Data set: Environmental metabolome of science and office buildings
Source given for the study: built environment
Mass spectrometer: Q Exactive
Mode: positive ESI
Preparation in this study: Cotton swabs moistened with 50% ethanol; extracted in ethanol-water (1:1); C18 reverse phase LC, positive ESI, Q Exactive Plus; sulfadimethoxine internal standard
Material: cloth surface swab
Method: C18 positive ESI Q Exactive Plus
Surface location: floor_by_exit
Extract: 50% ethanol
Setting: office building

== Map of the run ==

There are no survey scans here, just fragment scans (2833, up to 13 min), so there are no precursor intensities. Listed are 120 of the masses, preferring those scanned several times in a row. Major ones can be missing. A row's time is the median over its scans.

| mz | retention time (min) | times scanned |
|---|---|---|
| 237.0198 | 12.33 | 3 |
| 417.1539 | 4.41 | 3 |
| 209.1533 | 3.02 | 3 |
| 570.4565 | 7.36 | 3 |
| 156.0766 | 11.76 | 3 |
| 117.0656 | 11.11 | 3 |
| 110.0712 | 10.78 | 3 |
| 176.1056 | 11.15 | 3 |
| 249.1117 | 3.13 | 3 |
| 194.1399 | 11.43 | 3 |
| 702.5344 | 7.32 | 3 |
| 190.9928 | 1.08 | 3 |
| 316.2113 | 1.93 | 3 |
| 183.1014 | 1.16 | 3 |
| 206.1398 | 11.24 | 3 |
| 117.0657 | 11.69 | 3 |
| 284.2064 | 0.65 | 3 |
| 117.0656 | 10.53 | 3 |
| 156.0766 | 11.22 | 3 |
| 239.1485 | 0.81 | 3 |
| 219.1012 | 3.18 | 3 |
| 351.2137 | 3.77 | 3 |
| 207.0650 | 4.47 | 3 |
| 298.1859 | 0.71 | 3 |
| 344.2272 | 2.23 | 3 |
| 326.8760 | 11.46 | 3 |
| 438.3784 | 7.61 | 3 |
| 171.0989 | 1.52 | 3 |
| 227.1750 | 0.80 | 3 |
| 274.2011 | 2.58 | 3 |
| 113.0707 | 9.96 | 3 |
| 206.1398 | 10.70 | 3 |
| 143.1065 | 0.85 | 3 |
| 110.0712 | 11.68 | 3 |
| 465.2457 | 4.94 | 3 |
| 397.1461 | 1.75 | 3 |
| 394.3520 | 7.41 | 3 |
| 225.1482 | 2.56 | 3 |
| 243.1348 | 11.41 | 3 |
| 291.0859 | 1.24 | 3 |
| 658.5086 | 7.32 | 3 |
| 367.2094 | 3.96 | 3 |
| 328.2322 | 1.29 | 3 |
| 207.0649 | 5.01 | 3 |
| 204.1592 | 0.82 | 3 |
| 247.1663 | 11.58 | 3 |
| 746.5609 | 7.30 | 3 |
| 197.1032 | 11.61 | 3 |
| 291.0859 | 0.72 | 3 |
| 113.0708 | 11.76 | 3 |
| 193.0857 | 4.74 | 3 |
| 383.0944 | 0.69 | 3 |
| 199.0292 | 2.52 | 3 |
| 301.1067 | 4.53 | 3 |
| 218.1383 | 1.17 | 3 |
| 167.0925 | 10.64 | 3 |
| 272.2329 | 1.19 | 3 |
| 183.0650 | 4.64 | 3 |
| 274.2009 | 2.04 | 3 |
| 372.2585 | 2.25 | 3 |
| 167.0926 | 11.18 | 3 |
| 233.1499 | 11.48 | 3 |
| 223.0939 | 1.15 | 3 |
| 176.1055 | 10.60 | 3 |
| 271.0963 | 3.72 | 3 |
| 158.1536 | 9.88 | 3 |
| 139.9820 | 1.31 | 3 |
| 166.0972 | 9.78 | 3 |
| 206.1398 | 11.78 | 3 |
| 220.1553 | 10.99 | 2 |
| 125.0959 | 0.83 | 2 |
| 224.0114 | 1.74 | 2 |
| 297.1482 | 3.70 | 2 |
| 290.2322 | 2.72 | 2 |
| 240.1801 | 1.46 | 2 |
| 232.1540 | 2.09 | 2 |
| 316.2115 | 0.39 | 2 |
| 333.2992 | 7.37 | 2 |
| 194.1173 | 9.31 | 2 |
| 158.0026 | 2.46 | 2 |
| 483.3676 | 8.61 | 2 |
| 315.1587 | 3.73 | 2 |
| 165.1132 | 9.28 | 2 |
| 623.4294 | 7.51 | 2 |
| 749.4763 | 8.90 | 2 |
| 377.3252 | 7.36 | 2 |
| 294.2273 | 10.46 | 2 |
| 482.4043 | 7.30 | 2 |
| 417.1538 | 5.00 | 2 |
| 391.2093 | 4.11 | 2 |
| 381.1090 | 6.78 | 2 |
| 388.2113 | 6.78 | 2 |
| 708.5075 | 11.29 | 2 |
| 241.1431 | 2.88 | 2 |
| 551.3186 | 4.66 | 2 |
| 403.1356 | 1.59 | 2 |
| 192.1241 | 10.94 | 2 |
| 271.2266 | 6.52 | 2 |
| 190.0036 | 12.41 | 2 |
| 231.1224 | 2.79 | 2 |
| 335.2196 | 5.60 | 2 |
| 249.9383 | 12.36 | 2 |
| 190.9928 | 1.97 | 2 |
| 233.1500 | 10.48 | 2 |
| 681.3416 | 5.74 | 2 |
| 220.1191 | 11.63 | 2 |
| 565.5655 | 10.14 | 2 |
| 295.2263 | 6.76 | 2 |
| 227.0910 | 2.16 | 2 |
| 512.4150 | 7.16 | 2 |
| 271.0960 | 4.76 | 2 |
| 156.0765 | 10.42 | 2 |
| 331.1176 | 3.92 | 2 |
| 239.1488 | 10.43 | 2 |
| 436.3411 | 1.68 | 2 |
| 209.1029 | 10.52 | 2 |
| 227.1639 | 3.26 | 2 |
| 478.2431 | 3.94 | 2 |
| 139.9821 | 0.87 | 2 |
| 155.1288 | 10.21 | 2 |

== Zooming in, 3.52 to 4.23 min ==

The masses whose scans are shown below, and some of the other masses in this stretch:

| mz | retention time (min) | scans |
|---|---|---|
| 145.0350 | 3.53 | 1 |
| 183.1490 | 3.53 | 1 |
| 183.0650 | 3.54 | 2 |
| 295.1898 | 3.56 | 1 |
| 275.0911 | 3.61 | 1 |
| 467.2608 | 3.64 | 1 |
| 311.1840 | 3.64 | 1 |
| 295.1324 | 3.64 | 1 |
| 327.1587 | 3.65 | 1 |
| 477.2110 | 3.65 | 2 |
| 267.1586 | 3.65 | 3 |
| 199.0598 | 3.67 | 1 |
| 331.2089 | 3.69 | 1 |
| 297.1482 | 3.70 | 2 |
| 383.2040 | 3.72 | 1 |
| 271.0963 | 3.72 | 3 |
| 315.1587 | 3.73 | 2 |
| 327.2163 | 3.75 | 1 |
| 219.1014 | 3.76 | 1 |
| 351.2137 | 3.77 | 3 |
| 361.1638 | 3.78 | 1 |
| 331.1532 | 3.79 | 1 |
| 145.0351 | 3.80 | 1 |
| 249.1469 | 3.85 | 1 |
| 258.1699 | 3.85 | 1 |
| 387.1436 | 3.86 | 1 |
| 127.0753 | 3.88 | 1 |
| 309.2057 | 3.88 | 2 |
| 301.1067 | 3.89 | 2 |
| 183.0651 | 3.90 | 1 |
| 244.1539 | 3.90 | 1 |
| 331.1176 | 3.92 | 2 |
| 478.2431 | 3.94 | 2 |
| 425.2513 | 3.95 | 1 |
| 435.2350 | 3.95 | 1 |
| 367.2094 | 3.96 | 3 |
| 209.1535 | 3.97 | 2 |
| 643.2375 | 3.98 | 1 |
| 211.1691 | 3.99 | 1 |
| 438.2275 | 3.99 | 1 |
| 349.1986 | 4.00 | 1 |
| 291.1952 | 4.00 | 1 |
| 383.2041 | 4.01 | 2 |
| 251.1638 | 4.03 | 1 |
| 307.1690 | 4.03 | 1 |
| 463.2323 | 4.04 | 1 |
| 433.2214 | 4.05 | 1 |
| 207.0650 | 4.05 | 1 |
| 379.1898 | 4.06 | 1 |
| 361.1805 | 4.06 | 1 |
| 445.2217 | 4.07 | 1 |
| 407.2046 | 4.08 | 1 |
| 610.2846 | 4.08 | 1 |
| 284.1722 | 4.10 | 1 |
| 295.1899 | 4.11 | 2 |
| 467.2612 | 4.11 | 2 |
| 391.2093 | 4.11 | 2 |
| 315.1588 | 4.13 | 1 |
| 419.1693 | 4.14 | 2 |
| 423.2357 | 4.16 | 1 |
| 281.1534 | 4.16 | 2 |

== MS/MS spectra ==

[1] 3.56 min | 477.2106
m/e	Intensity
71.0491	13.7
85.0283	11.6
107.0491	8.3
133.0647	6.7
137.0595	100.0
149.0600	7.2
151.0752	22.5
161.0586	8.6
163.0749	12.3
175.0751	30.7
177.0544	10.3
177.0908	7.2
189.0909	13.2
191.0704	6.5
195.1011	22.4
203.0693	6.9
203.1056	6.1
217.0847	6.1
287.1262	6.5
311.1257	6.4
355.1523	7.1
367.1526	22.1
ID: Ion C25H33O9+, likely [M+H]+ of C25H32O9; structure open.
Peak formulas, by exact mass:
- 367.1526: C22H23O5+
- 355.1523: C21H23O5+ loss of C4H10O4
- 217.0847: C13H13O3+
- 203.1056: C13H15O2+
- 203.0693: C12H11O3+
- 195.1011: C11H15O3+
- 191.0704: C11H11O3+
- 189.0909: C12H13O2+
- 177.0908: C11H13O2+
- 177.0544: C10H9O3+
- 175.0751: C11H11O2+
- 163.0749: C10H11O2+
- 161.0586: C10H9O2+
- 151.0752: C9H11O2+
- 149.0600: C9H9O2+
- 137.0595: C8H9O2+
- 133.0647: C9H9O+
- 107.0491: C7H7O+
- 85.0283: C4H5O2+
- 71.0491: C4H7O+

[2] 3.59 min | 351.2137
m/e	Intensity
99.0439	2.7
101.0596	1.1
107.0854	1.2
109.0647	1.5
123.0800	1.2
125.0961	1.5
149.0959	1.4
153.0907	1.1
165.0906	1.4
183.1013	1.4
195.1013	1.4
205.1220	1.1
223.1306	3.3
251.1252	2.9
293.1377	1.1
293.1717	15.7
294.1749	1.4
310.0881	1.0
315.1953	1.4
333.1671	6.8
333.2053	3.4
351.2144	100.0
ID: Ion C18H32NaO5+, likely [M+Na]+ of C18H32O5; structure open. A better scan would help confirm this.
Peak formulas, by exact mass:
- 351.2144: precursor
- 293.1717: C15H26NaO4+ loss of C3H6O
- 251.1252: C12H20NaO4+ loss of C6H12O
- 223.1306: C11H20NaO3+ loss of C7H12O2
- 195.1013: C11H15O3+
- 183.1013: C10H15O3+ loss of C8H17NaO2
- 165.0906: C10H13O2+
- 153.0907: C9H13O2+ loss of C9H19NaO3
- 149.0959: C10H13O+
- 125.0961: C8H13O+
- 123.0800: C8H11O+
- 109.0647: C7H9O+
- 107.0854: C8H11+
- 101.0596: C5H9O2+
- 99.0439: C5H7O2+

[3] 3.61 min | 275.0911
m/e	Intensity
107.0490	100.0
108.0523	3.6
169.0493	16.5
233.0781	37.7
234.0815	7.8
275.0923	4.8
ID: Likely phloretin, O=C(CCc1ccc(O)cc1)c1c(O)cc(O)cc1O (C15H14O5, [M+H]+). Likely class: Linear 1,3-diarylpropanoids.
Candidates for C15H14O5 [M+H]+, with the chance of each:
- phloretin, O=C(CCc1ccc(O)cc1)c1c(O)cc(O)cc1O 90%
- not listed 10%
Peak formulas, by exact mass:
- 275.0923: precursor
- 169.0493: C8H9O4+ loss of C7H6O
- 107.0490: C7H7O+ hydroxybenzyl

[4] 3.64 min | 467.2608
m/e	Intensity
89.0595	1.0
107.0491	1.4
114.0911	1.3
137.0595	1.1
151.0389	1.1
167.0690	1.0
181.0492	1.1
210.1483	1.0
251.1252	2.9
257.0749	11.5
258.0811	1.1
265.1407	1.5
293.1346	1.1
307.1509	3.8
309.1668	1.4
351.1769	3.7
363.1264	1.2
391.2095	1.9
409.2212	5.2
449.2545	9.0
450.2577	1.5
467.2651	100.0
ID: Small ions: 137.0595 C8H9O2+, 114.0911 C6H12NO+, 107.0491 C7H7O+, 89.0595 C4H9O2+.

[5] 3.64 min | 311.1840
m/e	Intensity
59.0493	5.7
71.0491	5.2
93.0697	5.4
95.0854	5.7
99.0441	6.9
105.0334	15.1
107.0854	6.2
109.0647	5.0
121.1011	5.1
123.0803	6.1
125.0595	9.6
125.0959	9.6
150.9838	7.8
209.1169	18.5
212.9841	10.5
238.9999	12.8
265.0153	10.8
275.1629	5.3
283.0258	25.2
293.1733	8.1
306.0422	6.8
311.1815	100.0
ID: Mass differences fit H2O to 293.1733, 2 H2O to 275.1629. Small ions: 125.0959 C8H13O+, 125.0595 C7H9O2+, 123.0803 C8H11O+, 121.1011 C9H13+, 109.0647 C7H9O+, 107.0854 C8H11+, 99.0441 C5H7O2+, 95.0854 C7H11+, 93.0697 C7H9+, 71.0491 C4H7O+, 59.0493 C3H7O+.

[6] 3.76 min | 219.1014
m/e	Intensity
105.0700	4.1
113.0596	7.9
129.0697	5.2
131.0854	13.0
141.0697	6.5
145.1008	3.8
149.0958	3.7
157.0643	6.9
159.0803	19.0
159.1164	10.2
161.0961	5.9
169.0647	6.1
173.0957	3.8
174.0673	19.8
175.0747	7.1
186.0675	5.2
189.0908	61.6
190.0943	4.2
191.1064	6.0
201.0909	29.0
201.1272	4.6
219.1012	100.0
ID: The ion is C13H15O3+.
Peak formulas, by exact mass:
- 219.1012: precursor
- 201.0909: C13H13O2+ loss of H2O
- 191.1064: C12H15O2+ loss of CO
- 189.0908: C12H13O2+ loss of CH2O
- 175.0747: C11H11O2+ loss of C2H4O
- 174.0673: C11H10O2+•
- 173.0957: C12H13O+ loss of CH2O2
- 169.0647: C12H9O+
- 161.0961: C11H13O+ loss of C2H2O2
- 159.0803: C11H11O+ loss of C2H4O2
- 157.0643: C11H9O+ loss of C2H6O2
- 149.0958: C10H13O+ loss of C3H2O2
- 145.1008: C11H13+ loss of C2H2O3
- 141.0697: C11H9+ loss of C2H6O3
- 131.0854: C10H11+ loss of C3H4O3
- 129.0697: C10H9+ loss of C3H6O3
- 113.0596: C6H9O2+ loss of C7H6O
- 105.0700: C8H9+ loss of C5H6O3

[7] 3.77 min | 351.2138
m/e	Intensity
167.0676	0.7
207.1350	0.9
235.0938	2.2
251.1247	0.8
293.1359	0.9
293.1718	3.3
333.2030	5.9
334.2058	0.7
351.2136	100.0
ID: Ion C18H32NaO5+, likely [M+Na]+ of C18H32O5; structure open.
Peak formulas, by exact mass:
- 351.2136: precursor
- 333.2030: C18H30NaO4+ loss of H2O
- 293.1718: C15H26NaO4+ loss of C3H6O
- 293.1359: C14H22NaO5+ loss of C4H10
- 251.1247: C12H20NaO4+ loss of C6H12O
- 235.0938: C11H16NaO4+ loss of C7H16O
- 207.1350: C11H20NaO2+ loss of C7H12O3
- 167.0676: C7H12NaO3+ loss of C11H20O2

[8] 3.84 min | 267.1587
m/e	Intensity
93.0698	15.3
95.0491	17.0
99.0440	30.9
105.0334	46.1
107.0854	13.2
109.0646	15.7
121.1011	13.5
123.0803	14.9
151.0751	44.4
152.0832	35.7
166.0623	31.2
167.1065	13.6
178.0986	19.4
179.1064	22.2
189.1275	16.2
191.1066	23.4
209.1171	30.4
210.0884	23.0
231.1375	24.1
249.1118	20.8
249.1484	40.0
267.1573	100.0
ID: The ion is C15H23O4+.
Peak formulas, by exact mass:
- 267.1573: precursor
- 249.1484: C15H21O3+ loss of H2O
- 231.1375: C15H19O2+ loss of 2 H2O
- 210.0884: C11H14O4+•
- 209.1171: C12H17O3+ loss of C3H6O
- 191.1066: C12H15O2+ loss of C3H8O2
- 189.1275: C13H17O+ loss of C2H6O3
- 179.1064: C11H15O2+ loss of C4H8O2
- 178.0986: C11H14O2+•
- 167.1065: C10H15O2+ loss of C5H8O2
- 166.0623: C9H10O3+•
- 152.0832: C9H12O2+•
- 151.0751: C9H11O2+ loss of C6H12O2
- 123.0803: C8H11O+ loss of C7H12O3
- 121.1011: C9H13+ loss of C6H10O4
- 109.0646: C7H9O+ loss of C8H14O3
- 107.0854: C8H11+ loss of C7H12O4
- 105.0334: C7H5O+ loss of C8H18O3
- 99.0440: C5H7O2+ loss of C10H16O2
- 95.0491: C6H7O+ loss of C9H16O3
- 93.0698: C7H9+ loss of C8H14O4

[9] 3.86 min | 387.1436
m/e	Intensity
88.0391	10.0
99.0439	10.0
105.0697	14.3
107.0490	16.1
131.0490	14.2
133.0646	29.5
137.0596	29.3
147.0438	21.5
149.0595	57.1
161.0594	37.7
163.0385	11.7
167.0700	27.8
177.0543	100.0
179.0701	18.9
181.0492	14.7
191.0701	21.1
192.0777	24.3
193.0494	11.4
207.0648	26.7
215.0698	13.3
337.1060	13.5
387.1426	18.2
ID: The ion is C21H23O7+.
Peak formulas, by exact mass:
- 387.1426: precursor
- 337.1060: C20H17O5+
- 215.0698: C13H11O3+ loss of C8H12O4
- 207.0648: C11H11O4+ loss of C10H12O3
- 193.0494: C10H9O4+ loss of C11H14O3
- 192.0777: C11H12O3+•
- 191.0701: C11H11O3+ loss of C10H12O4
- 181.0492: C9H9O4+
- 179.0701: C10H11O3+
- 177.0543: C10H9O3+
- 167.0700: C9H11O3+
- 163.0385: C9H7O3+
- 161.0594: C10H9O2+
- 149.0595: C9H9O2+
- 147.0438: C9H7O2+
- 137.0596: C8H9O2+
- 133.0646: C9H9O+
- 131.0490: C9H7O+
- 107.0490: C7H7O+
- 105.0697: C8H9+
- 99.0439: C5H7O2+

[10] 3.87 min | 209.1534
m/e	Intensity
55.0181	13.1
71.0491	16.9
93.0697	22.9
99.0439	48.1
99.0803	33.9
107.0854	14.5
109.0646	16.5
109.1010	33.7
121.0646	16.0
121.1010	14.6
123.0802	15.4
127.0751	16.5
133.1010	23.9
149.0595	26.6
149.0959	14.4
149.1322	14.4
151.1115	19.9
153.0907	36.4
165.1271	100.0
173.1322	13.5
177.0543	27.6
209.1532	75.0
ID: The ion is C13H21O2+.
Peak formulas, by exact mass:
- 209.1532: precursor
- 173.1322: C13H17+ loss of 2 H2O
- 165.1271: C11H17O+ loss of C2H4O
- 153.0907: C9H13O2+ loss of C4H8
- 151.1115: C10H15O+ loss of C3H6O
- 149.1322: C11H17+ loss of C2H4O2
- 149.0959: C10H13O+ loss of C3H8O
- 133.1010: C10H13+ loss of C3H8O2
- 127.0751: C7H11O2+ loss of C6H10
- 123.0802: C8H11O+ loss of C5H10O
- 121.1010: C9H13+ loss of C4H8O2
- 121.0646: C8H9O+ loss of C5H12O
- 109.1010: C8H13+ loss of C5H8O2
- 109.0646: C7H9O+ loss of C6H12O
- 107.0854: C8H11+ loss of C5H10O2
- 99.0803: C6H11O+ loss of C7H10O
- 99.0439: C5H7O2+ loss of C8H14
- 93.0697: C7H9+ loss of C6H12O2
- 71.0491: C4H7O+ loss of C9H14O
- 55.0181: C3H3O+ loss of C10H18O

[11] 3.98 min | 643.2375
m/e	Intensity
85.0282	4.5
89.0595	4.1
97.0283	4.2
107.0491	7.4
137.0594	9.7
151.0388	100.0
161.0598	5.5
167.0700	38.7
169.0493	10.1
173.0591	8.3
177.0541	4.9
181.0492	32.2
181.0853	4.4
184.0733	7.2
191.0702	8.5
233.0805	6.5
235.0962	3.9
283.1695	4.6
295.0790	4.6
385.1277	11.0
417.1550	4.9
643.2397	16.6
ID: Ion C33H39O13+, likely [M+H]+ of C33H38O13; structure open.
Peak formulas, by exact mass:
- 643.2397: precursor
- 417.1550: C22H25O8+
- 385.1277: C21H21O7+
- 283.1695: C19H23O2+
- 233.0805: C13H13O4+
- 191.0702: C11H11O3+
- 181.0853: C10H13O3+
- 181.0492: C9H9O4+
- 177.0541: C10H9O3+
- 173.0591: C11H9O2+
- 169.0493: C8H9O4+
- 167.0700: C9H11O3+
- 161.0598: C10H9O2+
- 151.0388: C8H7O3+
- 137.0594: C8H9O2+
- 107.0491: C7H7O+
- 97.0283: C5H5O2+
- 89.0595: C4H9O2+
- 85.0282: C4H5O2+

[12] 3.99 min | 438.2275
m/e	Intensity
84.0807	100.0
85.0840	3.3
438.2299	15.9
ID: Small ions: 84.0807 C5H10N+. Commonly read as 84.0807 (lysine or pipecolate immonium), though other structures fit. Ranked ion formulas (unconfirmed): C26H32NO5+, score 0.41; C27H36NS2+, score 0.32.

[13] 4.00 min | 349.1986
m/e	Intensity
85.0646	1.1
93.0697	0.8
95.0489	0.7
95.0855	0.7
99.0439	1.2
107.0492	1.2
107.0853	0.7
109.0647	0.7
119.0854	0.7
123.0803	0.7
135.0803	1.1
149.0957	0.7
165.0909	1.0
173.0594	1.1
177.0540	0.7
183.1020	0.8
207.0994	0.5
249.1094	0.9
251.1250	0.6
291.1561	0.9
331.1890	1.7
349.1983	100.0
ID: Tentative composition C18H30NaO5+. A better scan would help confirm this.
Peak formulas, by exact mass:
- 349.1983: precursor
- 291.1561: C15H24NaO4+ loss of C3H6O
- 251.1250: C12H20NaO4+ loss of C6H10O
- 249.1094: C12H18NaO4+ loss of C6H12O
- 207.0994: C10H16NaO3+ loss of C8H14O2
- 183.1020: C10H15O3+ loss of C8H15NaO2
- 177.0540: C10H9O3+
- 173.0594: C11H9O2+
- 165.0909: C10H13O2+ loss of C8H17NaO3
- 149.0957: C10H13O+
- 135.0803: C9H11O+
- 123.0803: C8H11O+
- 119.0854: C9H11+
- 109.0647: C7H9O+
- 107.0853: C8H11+
- 107.0492: C7H7O+
- 99.0439: C5H7O2+
- 95.0855: C7H11+
- 95.0489: C6H7O+
- 93.0697: C7H9+
- 85.0646: C5H9O+

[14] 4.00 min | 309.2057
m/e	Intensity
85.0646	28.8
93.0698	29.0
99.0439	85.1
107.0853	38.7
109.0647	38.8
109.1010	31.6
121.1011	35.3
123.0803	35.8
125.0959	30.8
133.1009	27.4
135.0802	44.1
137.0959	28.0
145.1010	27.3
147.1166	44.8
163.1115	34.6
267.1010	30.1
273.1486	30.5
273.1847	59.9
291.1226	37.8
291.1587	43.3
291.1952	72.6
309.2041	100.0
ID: The ion is C18H29O4+.
Peak formulas, by exact mass:
- 309.2041: precursor
- 291.1952: C18H27O3+ loss of H2O
- 273.1847: C18H25O2+ loss of 2 H2O
- 163.1115: C11H15O+ loss of C7H14O3
- 147.1166: C11H15+ loss of C7H14O4
- 145.1010: C11H13+ loss of C7H16O4
- 137.0959: C9H13O+ loss of C9H16O3
- 135.0802: C9H11O+ loss of C9H18O3
- 133.1009: C10H13+ loss of C8H16O4
- 125.0959: C8H13O+ loss of C10H16O3
- 123.0803: C8H11O+ loss of C10H18O3
- 121.1011: C9H13+ loss of C9H16O4
- 109.1010: C8H13+
- 109.0647: C7H9O+
- 107.0853: C8H11+
- 99.0439: C5H7O2+
- 93.0698: C7H9+
- 85.0646: C5H9O+

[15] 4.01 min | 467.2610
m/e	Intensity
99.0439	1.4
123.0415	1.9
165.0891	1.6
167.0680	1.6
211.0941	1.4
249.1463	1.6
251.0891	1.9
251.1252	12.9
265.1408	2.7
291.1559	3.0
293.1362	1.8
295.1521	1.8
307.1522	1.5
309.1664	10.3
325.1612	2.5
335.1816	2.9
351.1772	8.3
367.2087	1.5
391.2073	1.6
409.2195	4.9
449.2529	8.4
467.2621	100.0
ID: Ion C23H40NaO8+, likely [M+Na]+ of C23H40O8; structure open. A better scan would help confirm this.
Peak formulas, by exact mass:
- 467.2621: precursor
- 409.2195: C20H34NaO7+ loss of C3H6O
- 391.2073: C20H32NaO6+ loss of C3H8O2
- 367.2087: C18H32NaO6+ loss of C5H8O2
- 351.1772: C17H28NaO6+ loss of C6H12O2
- 335.1816: C17H28NaO5+ loss of C6H12O3
- 325.1612: C15H26NaO6+ loss of C8H14O2
- 309.1664: C15H26NaO5+ loss of C8H14O3
- 295.1521: C14H24NaO5+ loss of C9H16O3
- 293.1362: C14H22NaO5+ loss of C9H18O3
- 291.1559: C15H24NaO4+ loss of C8H16O4
- 265.1408: C13H22NaO4+
- 251.1252: C12H20NaO4+
- 251.0891: C11H16NaO5+
- 249.1463: C13H22NaO3+
- 211.0941: C9H16NaO4+
- 167.0680: C7H12NaO3+
- 165.0891: C8H14NaO2+
- 123.0415: C5H8NaO2+
- 99.0439: C5H7O2+

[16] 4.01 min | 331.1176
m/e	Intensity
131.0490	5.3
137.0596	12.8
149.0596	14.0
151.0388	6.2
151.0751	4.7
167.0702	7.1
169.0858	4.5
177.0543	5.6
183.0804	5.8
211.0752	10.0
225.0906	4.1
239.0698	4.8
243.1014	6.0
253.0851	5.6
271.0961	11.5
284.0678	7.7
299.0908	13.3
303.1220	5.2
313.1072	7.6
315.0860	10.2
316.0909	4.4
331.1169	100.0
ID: The ion is C18H19O6+.
Peak formulas, by exact mass:
- 331.1169: precursor
- 315.0860: C17H15O6+ loss of CH4
- 313.1072: C18H17O5+ loss of H2O
- 303.1220: C17H19O5+ loss of CO
- 299.0908: C17H15O5+ loss of CH4O
- 284.0678: C16H12O5+•
- 271.0961: C16H15O4+ loss of C2H4O2
- 253.0851: C16H13O3+ loss of C2H6O3
- 243.1014: C15H15O3+ loss of C3H4O3
- 239.0698: C15H11O3+ loss of C3H8O3
- 225.0906: C15H13O2+ loss of C3H6O4
- 211.0752: C14H11O2+ loss of C4H8O4
- 183.0804: C13H11O+ loss of C5H8O5
- 177.0543: C10H9O3+ loss of C8H10O3
- 169.0858: C9H13O3+ loss of C9H6O3
- 167.0702: C9H11O3+ loss of C9H8O3
- 151.0751: C9H11O2+ loss of C9H8O4
- 151.0388: C8H7O3+ loss of C10H12O3
- 149.0596: C9H9O2+ loss of C9H10O4
- 137.0596: C8H9O2+ loss of C10H10O4
- 131.0490: C9H7O+

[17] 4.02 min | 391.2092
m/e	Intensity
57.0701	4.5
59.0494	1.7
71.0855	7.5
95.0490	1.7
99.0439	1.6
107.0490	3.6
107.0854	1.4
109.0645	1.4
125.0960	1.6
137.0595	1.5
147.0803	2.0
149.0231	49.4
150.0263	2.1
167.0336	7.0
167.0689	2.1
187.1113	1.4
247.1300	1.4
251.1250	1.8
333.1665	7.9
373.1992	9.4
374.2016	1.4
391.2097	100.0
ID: Tentative composition C20H32NaO6+.
Peak formulas, by exact mass:
- 391.2097: precursor
- 373.1992: C20H30NaO5+ loss of H2O
- 333.1665: C17H26NaO5+ loss of C3H6O
- 167.0336: C8H7O4+
- 149.0231: C8H5O3+
- 107.0490: C7H7O+
- 71.0855: C5H11+
- 57.0701: C4H9+

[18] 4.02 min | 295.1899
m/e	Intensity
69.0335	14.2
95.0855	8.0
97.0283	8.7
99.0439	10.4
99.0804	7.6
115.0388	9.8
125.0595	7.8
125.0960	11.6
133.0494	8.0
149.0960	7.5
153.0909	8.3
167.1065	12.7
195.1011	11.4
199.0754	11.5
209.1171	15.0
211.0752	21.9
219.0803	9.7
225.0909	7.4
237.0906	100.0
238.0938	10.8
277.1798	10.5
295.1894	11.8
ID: Ion C17H27O4+, likely [M+H]+ of C17H26O4; structure open. Some main peaks are unassigned, so the spectrum may be mixed.

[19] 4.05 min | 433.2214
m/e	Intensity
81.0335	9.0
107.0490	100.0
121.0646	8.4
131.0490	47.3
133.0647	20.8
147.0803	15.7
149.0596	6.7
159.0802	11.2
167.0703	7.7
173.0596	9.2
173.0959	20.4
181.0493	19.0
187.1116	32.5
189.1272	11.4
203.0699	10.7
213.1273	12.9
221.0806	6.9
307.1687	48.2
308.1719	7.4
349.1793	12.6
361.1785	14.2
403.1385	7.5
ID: Ranked ion formulas (unconfirmed): C24H33O7+, score 0.88. The first would be C24H32O7 as [M+H]+. If C24H33O7+: peaks explained: 361.1785 C24H25O3+, 349.1793 C23H25O3+, 307.1687 C21H23O2+, 221.0806 C12H13O4+, 213.1273 C15H17O+, 203.0699 C12H11O3+, 189.1272 C13H17O+, 187.1116 C13H15O+, 181.0493 C9H9O4+, 173.0959 C12H13O+, 173.0596 C11H9O2+, 167.0703 C9H11O3+, 159.0802 C11H11O+, 149.0596 C9H9O2+, 147.0803 C10H11O+, 133.0647 C9H9O+, 131.0490 C9H7O+, 121.0646 C8H9O+, 107.0490 C7H7O+, 81.0335 C5H5O+.

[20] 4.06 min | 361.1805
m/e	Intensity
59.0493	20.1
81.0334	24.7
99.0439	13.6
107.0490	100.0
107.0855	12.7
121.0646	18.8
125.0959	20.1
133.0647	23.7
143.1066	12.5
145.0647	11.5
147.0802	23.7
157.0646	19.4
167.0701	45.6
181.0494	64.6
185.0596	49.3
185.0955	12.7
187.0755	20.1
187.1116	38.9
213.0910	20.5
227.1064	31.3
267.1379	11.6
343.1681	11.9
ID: Small ions: 167.0701 C9H11O3+, 143.1066 C8H15O2+, 125.0959 C8H13O+, 121.0646 C8H9O+, 107.0855 C8H11+, 107.0490 C7H7O+, 99.0439 C5H7O2+, 81.0334 C5H5O+, 59.0493 C3H7O+.

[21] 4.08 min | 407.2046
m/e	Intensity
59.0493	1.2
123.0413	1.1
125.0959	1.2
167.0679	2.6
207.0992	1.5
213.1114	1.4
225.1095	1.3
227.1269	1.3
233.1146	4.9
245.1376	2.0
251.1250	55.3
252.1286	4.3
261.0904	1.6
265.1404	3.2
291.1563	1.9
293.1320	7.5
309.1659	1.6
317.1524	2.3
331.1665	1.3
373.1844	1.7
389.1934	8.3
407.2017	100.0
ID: Tentative composition C20H32NaO7+.
Peak formulas, by exact mass:
- 407.2017: precursor
- 389.1934: C20H30NaO6+ loss of H2O
- 265.1404: C13H22NaO4+ loss of C7H10O3
- 251.1250: C12H20NaO4+ loss of C8H12O3
- 233.1146: C12H18NaO3+ loss of C8H14O4
- 167.0679: C7H12NaO3+

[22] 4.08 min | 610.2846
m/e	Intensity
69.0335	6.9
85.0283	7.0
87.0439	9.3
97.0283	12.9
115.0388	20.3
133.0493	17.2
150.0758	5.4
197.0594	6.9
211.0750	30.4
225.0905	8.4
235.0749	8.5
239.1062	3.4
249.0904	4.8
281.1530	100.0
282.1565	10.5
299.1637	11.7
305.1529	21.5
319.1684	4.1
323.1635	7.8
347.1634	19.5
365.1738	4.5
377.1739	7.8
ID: Tentatively Aceroside III, OCC1(O)COC(OCC2OC(OC3CCCCc4ccc(O)c(c4)Oc4ccc(cc4)CC3)C(O)C(O)C2O)C1O or a related isomer (C30H40O12, [M+NH4]+).
Candidates for C30H40O12 [M+NH4]+, with the chance of each:
- Aceroside III, OCC1(O)COC(OCC2OC(OC3CCCCc4ccc(O)c(c4)Oc4ccc(cc4)CC3)C(O)C(O)C2O)C1O 34%
- OCC1(O)COC(OCC2OC(OC3CCCCc4ccc(O)c(c4)Oc4cccc(c4)CC3)C(O)C(O)C2O)C1O 13%
- not listed 53%
Peak formulas, by exact mass:
- 323.1635: C21H23O3+
- 319.1684: C22H23O2+
- 305.1529: C21H21O2+
- 299.1637: C19H23O3+
- 281.1530: C19H21O2+
- 249.0904: C17H13O2+
- 235.0749: C16H11O2+
- 225.0905: C15H13O2+
- 211.0750: C14H11O2+
- 197.0594: C13H9O2+
- 150.0758: C5H12NO4+
- 133.0493: C5H9O4+
- 115.0388: C5H7O3+
- 97.0283: C5H5O2+
- 87.0439: C4H7O2+
- 85.0283: C4H5O2+
- 69.0335: C4H5O+

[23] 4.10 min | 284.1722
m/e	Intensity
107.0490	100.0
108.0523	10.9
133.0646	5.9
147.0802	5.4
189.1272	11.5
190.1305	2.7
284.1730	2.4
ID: The ion is C19H23O2+. The selected precursor is its M+1 isotope peak.

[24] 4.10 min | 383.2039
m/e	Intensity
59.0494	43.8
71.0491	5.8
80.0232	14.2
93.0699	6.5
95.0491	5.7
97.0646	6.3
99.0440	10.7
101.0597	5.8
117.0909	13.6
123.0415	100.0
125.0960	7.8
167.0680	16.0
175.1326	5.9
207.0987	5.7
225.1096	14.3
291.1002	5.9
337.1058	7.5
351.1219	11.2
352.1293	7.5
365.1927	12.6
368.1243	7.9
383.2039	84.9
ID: Tentative composition C18H32NaO7+. Another ion of the same compound would help confirm this.
Peak formulas, by exact mass:
- 383.2039: precursor
- 365.1927: C18H30NaO6+ loss of H2O
- 225.1096: C10H18NaO4+ loss of C8H14O3
- 207.0987: C10H16NaO3+ loss of C8H16O4
- 175.1326: C9H19O3+
- 167.0680: C7H12NaO3+
- 125.0960: C8H13O+
- 123.0415: C5H8NaO2+
- 117.0909: C6H13O2+
- 101.0597: C5H9O2+
- 99.0440: C5H7O2+
- 97.0646: C6H9O+
- 95.0491: C6H7O+
- 93.0699: C7H9+
- 71.0491: C4H7O+
- 59.0494: C3H7O+

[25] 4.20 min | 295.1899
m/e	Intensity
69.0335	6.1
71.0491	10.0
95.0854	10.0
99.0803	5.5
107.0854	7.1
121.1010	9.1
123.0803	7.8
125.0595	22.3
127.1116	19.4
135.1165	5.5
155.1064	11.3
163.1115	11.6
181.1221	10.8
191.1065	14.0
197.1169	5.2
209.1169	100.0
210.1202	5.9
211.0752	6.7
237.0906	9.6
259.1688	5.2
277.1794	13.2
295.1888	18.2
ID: The ion is C17H27O4+.
Peak formulas, by exact mass:
- 295.1888: precursor
- 277.1794: C17H25O3+ loss of H2O
- 259.1688: C17H23O2+ loss of 2 H2O
- 209.1169: C12H17O3+ loss of C5H10O
- 197.1169: C11H17O3+ loss of C6H10O
- 191.1065: C12H15O2+ loss of C5H12O2
- 181.1221: C11H17O2+ loss of C6H10O2
- 163.1115: C11H15O+ loss of C6H12O3
- 155.1064: C9H15O2+ loss of C8H12O2
- 135.1165: C10H15+ loss of C7H12O4
- 127.1116: C8H15O+ loss of C9H12O3
- 125.0595: C7H9O2+ loss of C10H18O2
- 123.0803: C8H11O+ loss of C9H16O3
- 121.1010: C9H13+ loss of C8H14O4
- 107.0854: C8H11+ loss of C9H16O4
- 99.0803: C6H11O+ loss of C11H16O3
- 95.0854: C7H11+
- 71.0491: C4H7O+
- 69.0335: C4H5O+

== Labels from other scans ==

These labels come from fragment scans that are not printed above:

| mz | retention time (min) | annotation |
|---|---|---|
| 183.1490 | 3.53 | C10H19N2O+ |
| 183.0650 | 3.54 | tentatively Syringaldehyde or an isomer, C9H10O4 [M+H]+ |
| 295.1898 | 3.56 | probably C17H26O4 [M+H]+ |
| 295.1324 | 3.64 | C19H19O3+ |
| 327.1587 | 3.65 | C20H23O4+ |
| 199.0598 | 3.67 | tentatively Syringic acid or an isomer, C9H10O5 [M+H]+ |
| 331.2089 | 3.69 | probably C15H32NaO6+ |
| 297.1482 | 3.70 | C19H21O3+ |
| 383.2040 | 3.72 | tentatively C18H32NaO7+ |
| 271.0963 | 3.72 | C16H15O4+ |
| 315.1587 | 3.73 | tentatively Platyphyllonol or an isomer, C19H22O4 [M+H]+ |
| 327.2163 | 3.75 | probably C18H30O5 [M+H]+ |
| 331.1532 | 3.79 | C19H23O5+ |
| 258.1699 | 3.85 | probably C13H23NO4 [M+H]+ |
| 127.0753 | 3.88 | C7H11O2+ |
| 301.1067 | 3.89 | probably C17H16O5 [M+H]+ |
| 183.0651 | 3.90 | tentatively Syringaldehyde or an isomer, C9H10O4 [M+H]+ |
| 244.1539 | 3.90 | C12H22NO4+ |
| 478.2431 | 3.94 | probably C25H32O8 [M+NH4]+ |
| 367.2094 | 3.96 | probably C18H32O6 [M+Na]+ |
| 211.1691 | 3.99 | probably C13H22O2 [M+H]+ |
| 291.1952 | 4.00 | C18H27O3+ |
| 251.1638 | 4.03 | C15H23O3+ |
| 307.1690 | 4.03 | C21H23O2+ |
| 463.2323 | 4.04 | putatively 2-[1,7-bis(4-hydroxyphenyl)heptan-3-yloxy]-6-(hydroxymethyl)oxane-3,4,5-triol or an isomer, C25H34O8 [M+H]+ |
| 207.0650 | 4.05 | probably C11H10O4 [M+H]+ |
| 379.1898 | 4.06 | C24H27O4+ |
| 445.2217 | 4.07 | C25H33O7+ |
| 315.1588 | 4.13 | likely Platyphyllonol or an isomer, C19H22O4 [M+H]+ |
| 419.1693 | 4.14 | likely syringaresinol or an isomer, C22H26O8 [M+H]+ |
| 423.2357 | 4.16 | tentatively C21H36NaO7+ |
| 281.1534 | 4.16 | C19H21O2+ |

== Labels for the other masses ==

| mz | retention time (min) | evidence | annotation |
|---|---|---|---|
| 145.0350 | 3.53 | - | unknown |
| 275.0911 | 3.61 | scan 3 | likely phloretin, C15H14O5 [M+H]+ |
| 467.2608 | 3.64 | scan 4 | unknown |
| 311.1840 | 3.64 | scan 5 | unknown |
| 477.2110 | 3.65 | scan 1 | probably C25H32O9 [M+H]+ |
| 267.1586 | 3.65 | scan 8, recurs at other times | C15H23O4+ (perhaps background, or a peak's tail) |
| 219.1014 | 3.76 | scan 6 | C13H15O3+ |
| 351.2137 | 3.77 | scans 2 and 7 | probably C18H32O5 [M+Na]+ |
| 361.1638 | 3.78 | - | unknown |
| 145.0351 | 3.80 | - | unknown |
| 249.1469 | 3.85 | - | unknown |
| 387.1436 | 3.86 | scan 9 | C21H23O7+ |
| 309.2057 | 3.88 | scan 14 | C18H29O4+ |
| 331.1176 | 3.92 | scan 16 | C18H19O6+ |
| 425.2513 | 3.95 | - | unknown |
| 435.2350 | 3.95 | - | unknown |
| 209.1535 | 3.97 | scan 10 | C13H21O2+ |
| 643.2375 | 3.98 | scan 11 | probably C33H38O13 [M+H]+ |
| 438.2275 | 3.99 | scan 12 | unknown |
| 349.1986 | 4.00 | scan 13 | tentatively C18H30NaO5+ |
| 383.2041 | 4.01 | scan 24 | tentatively C18H32NaO7+ |
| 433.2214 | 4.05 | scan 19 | unknown |
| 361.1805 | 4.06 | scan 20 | unknown |
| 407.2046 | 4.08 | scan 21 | tentatively C20H32NaO7+ |
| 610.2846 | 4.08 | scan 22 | tentatively Aceroside III or an isomer, C30H40O12 [M+NH4]+ |
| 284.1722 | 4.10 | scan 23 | perhaps an isotope peak of C19H23O2+ |
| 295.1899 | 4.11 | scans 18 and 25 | probably C17H26O4 [M+H]+ (the spectrum may be mixed) |
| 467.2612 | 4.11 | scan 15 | probably C23H40O8 [M+Na]+ |
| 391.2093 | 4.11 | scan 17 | tentatively C20H32NaO6+ |